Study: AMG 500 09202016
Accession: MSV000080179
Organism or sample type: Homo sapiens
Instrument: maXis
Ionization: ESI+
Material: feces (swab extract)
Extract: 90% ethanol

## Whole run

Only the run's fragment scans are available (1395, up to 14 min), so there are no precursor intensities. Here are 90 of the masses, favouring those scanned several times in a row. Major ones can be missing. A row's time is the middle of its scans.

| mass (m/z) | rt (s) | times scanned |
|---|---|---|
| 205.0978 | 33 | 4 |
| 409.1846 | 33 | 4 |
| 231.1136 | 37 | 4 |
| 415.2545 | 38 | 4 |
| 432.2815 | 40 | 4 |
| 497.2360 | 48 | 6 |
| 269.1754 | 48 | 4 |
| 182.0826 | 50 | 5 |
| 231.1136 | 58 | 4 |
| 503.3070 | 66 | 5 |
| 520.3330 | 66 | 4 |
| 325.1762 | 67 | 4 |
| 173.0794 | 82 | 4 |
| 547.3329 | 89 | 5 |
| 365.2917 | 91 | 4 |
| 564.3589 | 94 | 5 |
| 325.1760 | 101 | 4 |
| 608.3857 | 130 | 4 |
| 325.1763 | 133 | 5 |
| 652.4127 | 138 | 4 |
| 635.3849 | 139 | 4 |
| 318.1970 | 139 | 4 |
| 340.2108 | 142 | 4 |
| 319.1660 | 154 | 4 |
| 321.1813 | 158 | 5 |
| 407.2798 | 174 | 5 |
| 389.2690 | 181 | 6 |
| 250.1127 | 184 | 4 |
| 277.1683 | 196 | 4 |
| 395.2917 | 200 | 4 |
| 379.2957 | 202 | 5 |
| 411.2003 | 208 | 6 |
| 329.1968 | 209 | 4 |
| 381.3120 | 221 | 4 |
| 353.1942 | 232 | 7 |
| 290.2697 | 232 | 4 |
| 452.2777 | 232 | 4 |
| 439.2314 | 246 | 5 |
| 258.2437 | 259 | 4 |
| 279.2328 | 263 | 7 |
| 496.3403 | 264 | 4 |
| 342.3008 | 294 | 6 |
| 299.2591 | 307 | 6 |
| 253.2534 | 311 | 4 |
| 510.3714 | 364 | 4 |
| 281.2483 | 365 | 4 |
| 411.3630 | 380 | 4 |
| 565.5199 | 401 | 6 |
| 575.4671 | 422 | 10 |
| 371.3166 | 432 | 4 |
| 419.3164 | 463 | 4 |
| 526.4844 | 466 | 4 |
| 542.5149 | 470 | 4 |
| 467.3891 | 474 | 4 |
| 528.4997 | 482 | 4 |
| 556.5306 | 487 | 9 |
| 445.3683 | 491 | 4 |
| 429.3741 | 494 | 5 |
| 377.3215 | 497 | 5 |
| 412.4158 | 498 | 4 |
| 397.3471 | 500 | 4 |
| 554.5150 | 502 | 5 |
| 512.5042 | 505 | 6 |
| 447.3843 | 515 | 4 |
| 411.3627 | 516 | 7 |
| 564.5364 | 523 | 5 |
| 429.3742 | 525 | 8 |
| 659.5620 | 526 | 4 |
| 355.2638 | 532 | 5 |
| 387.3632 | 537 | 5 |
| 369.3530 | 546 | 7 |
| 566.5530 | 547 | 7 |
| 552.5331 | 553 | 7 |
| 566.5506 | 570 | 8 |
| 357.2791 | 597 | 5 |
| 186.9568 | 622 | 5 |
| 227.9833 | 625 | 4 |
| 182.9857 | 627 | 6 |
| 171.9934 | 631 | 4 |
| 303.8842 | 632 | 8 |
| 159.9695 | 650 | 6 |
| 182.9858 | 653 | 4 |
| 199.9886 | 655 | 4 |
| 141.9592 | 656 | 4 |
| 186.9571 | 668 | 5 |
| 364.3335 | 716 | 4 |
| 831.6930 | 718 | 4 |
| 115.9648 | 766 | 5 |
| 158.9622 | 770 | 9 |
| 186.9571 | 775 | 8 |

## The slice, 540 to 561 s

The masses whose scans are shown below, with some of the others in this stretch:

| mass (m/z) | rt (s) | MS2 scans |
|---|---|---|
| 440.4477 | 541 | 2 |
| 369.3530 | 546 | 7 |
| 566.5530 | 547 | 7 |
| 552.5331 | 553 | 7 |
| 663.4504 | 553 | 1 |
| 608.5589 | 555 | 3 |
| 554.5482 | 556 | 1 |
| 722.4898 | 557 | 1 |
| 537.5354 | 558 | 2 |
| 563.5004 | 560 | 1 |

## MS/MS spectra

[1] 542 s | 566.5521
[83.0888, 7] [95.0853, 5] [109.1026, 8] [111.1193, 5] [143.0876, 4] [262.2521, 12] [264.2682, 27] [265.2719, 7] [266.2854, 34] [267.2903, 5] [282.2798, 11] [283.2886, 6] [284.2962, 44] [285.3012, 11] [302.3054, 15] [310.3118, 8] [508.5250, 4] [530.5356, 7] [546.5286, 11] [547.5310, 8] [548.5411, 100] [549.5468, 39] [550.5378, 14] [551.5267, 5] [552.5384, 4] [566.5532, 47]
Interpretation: A weak lead: Cer 36:1;O2, C36H71NO3, [M+H]+.
Peak formulas, by exact mass:
566.5532 C36H72NO3+ (precursor)
552.5384 C35H70NO3+ (CH2 lost)
548.5411 C36H70NO2+ (H2O lost)
310.3118 C20H40NO+
302.3054 C18H40NO2+
284.2962 C18H38NO+
282.2798 C18H36NO+
266.2854 C18H36N+
95.0853 C7H11+

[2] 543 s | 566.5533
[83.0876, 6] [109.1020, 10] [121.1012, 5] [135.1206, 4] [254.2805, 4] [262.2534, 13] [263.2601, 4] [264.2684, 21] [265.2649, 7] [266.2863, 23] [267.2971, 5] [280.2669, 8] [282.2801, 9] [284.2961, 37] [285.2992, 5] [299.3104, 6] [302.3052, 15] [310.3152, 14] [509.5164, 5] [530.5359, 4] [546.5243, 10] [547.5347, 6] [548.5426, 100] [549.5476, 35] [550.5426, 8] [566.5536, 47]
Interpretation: A weak lead: Cer 36:1;O2, C36H71NO3, [M+H]+.
Peak formulas, by exact mass:
566.5536 C36H72NO3+ (precursor)
548.5426 C36H70NO2+ (H2O lost)
302.3052 C18H40NO2+
284.2961 C18H38NO+
282.2801 C18H36NO+
264.2684 C18H34N+
262.2534 C18H32N+
121.1012 C9H13+
109.1020 C8H13+

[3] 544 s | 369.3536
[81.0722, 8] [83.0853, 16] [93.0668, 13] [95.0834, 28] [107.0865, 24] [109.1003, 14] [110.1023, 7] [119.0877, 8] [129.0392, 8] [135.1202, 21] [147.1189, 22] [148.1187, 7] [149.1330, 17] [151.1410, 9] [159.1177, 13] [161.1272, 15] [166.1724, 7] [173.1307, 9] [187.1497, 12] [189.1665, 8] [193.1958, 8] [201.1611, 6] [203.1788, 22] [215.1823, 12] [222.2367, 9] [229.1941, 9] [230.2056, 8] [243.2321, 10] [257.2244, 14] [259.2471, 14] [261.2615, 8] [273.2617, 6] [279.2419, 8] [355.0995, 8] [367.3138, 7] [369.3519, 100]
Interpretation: The ion is C27H45+. This scan alone may not settle the call.

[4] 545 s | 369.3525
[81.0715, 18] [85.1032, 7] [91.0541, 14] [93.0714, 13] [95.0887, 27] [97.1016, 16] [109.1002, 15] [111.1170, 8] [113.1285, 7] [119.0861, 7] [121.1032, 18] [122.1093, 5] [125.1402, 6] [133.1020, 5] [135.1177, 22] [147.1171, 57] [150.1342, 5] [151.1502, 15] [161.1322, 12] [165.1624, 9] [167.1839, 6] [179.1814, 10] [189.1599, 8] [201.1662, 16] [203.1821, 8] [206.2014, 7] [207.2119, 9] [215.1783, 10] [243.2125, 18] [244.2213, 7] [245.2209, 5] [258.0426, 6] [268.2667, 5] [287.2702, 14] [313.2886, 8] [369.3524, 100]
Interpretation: The ion is C27H45+.

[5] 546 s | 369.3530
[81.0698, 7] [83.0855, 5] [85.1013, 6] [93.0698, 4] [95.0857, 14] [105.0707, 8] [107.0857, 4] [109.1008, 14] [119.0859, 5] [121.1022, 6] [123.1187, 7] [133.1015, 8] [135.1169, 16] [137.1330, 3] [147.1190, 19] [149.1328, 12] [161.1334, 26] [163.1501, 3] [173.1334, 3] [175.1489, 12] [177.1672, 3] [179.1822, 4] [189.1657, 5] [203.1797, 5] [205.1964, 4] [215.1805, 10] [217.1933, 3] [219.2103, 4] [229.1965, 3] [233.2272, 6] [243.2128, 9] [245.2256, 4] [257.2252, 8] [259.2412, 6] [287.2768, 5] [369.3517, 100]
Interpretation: The ion is C27H45+.
Ranked candidates:
Cholestan-3-One, CC(C)CCCC(C)C1CCC2C3CCC4CC(=O)CCC4(C)C3CCC12C as [M+H-H2O]+: 0.14
5-beta-cholestan-3-beta,6-beta-diol, CC(C)CCCC(C)C1CCC2C3CC(O)C4CC(O)CCC4(C)C3CCC12C as [M+H-2H2O]+: 0.05
CC(C)CCCC(C)C1CCC2C3CCC4CC(O)CC(O)C4(C)C3CCC12C as [M+H-2H2O]+: 0.05
5alpha-Hydroxycholesterol, CC(C)CCCC(C)C1CCC2C3CCC4(O)CC(O)CCC4(C)C3CCC12C as [M+H-2H2O]+: 0.03
5beta-cholestane-3alpha,7alpha-diol, CC(C)CCCC(C)C1CCC2C3C(O)CC4CC(O)CCC4(C)C3CCC12C as [M+H-2H2O]+: 0.03
none of these: 0.70
Peak formulas, by exact mass:
369.3517 C27H45+ (precursor)
233.2272 C17H29+ (C10H16 lost)
229.1965 C17H25+ (C10H20 lost)
215.1805 C16H23+ (C11H22 lost)
205.1964 C15H25+ (C12H20 lost)
203.1797 C15H23+ (C12H22 lost)
175.1489 C13H19+ (C14H26 lost)
173.1334 C13H17+ (C14H28 lost)
161.1334 C12H17+
149.1328 C11H17+
137.1330 C10H17+
135.1169 C10H15+
133.1015 C10H13+
121.1022 C9H13+
119.0859 C9H11+
109.1008 C8H13+
107.0857 C8H11+
105.0707 C8H9+
95.0857 C7H11+
93.0698 C7H9+
85.1013 C6H13+
83.0855 C6H11+
81.0698 C6H9+

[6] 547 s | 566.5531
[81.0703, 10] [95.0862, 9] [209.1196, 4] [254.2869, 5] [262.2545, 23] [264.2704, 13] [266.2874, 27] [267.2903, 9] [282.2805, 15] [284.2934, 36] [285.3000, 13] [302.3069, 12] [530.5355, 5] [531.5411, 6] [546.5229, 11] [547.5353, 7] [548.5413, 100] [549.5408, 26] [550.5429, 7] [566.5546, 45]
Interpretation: A weak lead: Cer 36:1;O2, C36H71NO3, [M+H]+.
Peak formulas, by exact mass:
566.5546 C36H72NO3+ (precursor)
548.5413 C36H70NO2+ (H2O lost)
302.3069 C18H40NO2+
282.2805 C18H36NO+
264.2704 C18H34N+
262.2545 C18H32N+
95.0862 C7H11+
81.0703 C6H9+

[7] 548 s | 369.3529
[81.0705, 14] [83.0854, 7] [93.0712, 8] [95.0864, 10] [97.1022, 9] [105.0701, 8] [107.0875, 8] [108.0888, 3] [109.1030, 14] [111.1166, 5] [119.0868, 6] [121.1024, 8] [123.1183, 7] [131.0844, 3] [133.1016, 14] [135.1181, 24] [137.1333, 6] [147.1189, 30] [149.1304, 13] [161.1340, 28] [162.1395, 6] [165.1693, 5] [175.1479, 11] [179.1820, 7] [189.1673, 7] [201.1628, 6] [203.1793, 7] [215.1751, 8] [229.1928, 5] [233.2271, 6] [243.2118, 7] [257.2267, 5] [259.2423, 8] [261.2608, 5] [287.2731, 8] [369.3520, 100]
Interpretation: The ion is C27H45+. This scan alone may not settle the call.
Ranked candidates:
Cholesterol, CC(C)CCCC(C)C1CCC2C3CC=C4CC(O)CCC4(C)C3CCC12C as [M+H-H2O]+: 0.23
Cholesta-3,5-diene, CC(C)CCCC(C)C1CCC2C3CC=C4C=CCCC4(C)C3CCC12C as [M+H]+: 0.05
5alpha-cholest-7-en-3beta-ol, CC(C)CCCC(C)C1CCC2C3=CCC4CC(O)CCC4(C)C3CCC21C as [M+H-H2O]+: 0.05
CC(C)CCCC(C)C1CCC2C3C(O)CC4=CCCCC4(C)C3CCC12C as [M+H-H2O]+: 0.04
none of these: 0.63
Peak formulas, by exact mass:
369.3520 C27H45+ (precursor)
287.2731 C21H35+ (C6H10 lost)
259.2423 C19H31+ (C8H14 lost)
257.2267 C19H29+ (C8H16 lost)
243.2118 C18H27+ (C9H18 lost)
233.2271 C17H29+ (C10H16 lost)
203.1793 C15H23+ (C12H22 lost)
175.1479 C13H19+ (C14H26 lost)
161.1340 C12H17+
137.1333 C10H17+
135.1181 C10H15+
133.1016 C10H13+
121.1024 C9H13+
119.0868 C9H11+
111.1166 C8H15+
105.0701 C8H9+
97.1022 C7H13+
95.0864 C7H11+
83.0854 C6H11+
81.0705 C6H9+

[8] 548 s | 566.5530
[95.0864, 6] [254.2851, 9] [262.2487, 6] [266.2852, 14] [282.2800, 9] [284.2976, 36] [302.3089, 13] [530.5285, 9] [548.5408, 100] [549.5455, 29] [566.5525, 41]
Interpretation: A weak lead: Cer 36:1;O2, C36H71NO3, [M+H]+. This scan alone may not settle the call.
Peak formulas, by exact mass:
566.5525 C36H72NO3+ (precursor)
548.5408 C36H70NO2+ (H2O lost)
282.2800 C18H36NO+
266.2852 C18H36N+
254.2851 C17H36N+
95.0864 C7H11+

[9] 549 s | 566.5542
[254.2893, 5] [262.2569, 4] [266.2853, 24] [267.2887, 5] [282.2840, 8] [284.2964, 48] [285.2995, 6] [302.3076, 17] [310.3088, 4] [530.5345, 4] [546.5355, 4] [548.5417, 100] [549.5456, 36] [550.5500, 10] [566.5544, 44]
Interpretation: A weak lead: Cer 36:1;O2, C36H71NO3, [M+H]+. This scan alone may not settle the call.
Peak formulas, by exact mass:
566.5544 C36H72NO3+ (precursor)
548.5417 C36H70NO2+ (H2O lost)
302.3076 C18H40NO2+
284.2964 C18H38NO+
266.2853 C18H36N+

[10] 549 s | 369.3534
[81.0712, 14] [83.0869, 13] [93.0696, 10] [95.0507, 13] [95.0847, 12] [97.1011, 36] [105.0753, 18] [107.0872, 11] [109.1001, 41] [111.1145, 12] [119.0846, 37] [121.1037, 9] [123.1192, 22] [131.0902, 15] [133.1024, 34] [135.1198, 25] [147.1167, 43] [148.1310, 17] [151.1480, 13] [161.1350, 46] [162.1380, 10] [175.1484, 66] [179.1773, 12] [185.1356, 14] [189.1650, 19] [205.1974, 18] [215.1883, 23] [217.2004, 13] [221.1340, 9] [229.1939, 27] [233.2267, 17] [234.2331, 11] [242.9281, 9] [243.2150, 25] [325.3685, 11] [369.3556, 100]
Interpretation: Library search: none. No formula scored well. Small ions: 151.1480 C11H19+, 147.1167 C11H15+, 97.1011 C7H13+, 93.0696 C7H9+.

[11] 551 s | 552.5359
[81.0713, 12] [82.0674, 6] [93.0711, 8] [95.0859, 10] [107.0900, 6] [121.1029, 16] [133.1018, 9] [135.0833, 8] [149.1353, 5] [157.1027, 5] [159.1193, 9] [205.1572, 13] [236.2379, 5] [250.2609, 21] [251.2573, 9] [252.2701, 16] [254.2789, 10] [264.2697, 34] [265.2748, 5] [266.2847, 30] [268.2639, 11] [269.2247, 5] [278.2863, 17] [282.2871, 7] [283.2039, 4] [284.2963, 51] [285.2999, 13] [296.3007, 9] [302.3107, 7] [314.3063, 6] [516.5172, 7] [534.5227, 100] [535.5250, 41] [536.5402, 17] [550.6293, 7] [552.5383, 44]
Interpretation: The ion is C35H70NO3+.

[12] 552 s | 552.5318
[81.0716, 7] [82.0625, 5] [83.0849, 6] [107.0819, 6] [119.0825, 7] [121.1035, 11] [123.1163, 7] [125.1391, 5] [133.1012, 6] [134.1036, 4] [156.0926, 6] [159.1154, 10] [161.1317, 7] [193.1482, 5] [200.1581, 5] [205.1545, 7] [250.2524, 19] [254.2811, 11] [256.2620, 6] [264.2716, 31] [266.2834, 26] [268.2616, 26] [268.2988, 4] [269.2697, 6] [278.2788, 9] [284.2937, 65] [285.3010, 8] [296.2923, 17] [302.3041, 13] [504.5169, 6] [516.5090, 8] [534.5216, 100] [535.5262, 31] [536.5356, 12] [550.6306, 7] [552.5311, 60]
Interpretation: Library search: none. No formula scored well. Precursor loses H2O to 534.5216. Small ions: 133.1012 C10H13+, 119.0825 C4H11N2O2+, 107.0819 C3H11N2O2+.

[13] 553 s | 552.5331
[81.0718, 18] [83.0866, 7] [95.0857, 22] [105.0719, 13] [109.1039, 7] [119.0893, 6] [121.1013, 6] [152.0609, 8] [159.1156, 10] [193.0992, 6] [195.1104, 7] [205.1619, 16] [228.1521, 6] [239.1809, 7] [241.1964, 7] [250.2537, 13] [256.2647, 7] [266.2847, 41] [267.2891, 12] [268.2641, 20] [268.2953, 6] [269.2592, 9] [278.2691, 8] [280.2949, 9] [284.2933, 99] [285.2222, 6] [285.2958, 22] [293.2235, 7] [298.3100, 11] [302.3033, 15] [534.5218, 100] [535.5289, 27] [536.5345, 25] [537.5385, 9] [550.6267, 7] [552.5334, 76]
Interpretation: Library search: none. No formula scored well. Precursor loses H2O to 534.5218. Small ions: 121.1013 C9H13+, 95.0857 C7H11+.

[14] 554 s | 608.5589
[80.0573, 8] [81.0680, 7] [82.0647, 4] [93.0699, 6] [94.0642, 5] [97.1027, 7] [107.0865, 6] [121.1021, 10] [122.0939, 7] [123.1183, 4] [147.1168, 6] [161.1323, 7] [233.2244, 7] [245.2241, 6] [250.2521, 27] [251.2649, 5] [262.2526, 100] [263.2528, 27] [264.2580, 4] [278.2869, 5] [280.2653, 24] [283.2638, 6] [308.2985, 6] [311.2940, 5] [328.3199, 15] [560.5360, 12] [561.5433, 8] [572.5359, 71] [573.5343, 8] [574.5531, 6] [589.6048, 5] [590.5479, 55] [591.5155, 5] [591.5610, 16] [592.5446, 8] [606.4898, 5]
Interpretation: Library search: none. No formula scored well. Precursor loses H2O to 590.5479. Small ions: 147.1168 C11H15+, 121.1021 C9H13+, 107.0865 C8H11+, 93.0699 C7H9+.

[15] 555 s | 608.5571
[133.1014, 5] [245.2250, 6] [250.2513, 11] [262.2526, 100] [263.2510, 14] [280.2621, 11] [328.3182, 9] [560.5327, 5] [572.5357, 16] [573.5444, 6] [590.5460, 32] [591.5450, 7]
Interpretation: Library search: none. No formula scored well. Precursor loses H2O to 590.5460, 2 H2O to 572.5357.

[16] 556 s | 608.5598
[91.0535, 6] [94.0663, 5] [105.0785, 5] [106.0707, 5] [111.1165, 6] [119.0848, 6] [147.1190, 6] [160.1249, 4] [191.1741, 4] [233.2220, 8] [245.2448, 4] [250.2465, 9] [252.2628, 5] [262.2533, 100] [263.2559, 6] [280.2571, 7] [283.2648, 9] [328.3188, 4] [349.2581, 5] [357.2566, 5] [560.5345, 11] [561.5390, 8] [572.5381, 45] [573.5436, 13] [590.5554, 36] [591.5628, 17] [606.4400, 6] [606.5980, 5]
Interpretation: Best ion formula, uncertain: C38H74NO4+. This scan alone may not settle the call.
Peak formulas, by exact mass:
283.2648 C18H35O2+
262.2533 C18H32N+
111.1165 C8H15+
94.0663 C6H8N+

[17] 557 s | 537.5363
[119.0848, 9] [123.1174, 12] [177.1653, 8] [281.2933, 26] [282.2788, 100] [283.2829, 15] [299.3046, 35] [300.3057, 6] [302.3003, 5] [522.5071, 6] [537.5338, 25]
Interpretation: The ion is C34H69N2O2+. This scan alone may not settle the call.

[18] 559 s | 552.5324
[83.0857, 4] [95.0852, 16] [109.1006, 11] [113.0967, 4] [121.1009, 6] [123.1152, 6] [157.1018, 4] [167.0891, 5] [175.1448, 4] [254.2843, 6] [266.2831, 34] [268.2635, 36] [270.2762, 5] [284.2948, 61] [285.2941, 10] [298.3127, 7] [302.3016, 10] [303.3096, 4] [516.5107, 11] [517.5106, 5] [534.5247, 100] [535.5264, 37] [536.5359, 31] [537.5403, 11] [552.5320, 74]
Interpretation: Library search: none. No formula scored well. Precursor loses 2 H2O to 516.5107. Small ions: 95.0852 C7H11+.

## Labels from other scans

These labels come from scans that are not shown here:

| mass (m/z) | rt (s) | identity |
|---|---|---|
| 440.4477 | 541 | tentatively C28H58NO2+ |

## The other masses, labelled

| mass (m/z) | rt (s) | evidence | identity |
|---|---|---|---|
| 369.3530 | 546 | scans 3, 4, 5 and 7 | probably C27H45+ |
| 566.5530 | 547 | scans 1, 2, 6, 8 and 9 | tentatively Cer 36:1;O2, C36H71NO3 [M+H]+ |
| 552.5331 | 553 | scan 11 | probably C35H70NO3+ |
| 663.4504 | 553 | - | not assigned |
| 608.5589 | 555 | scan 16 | tentatively C38H74NO4+ |
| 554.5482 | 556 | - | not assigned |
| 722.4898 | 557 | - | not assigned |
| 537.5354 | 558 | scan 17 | probably C34H69N2O2+ |
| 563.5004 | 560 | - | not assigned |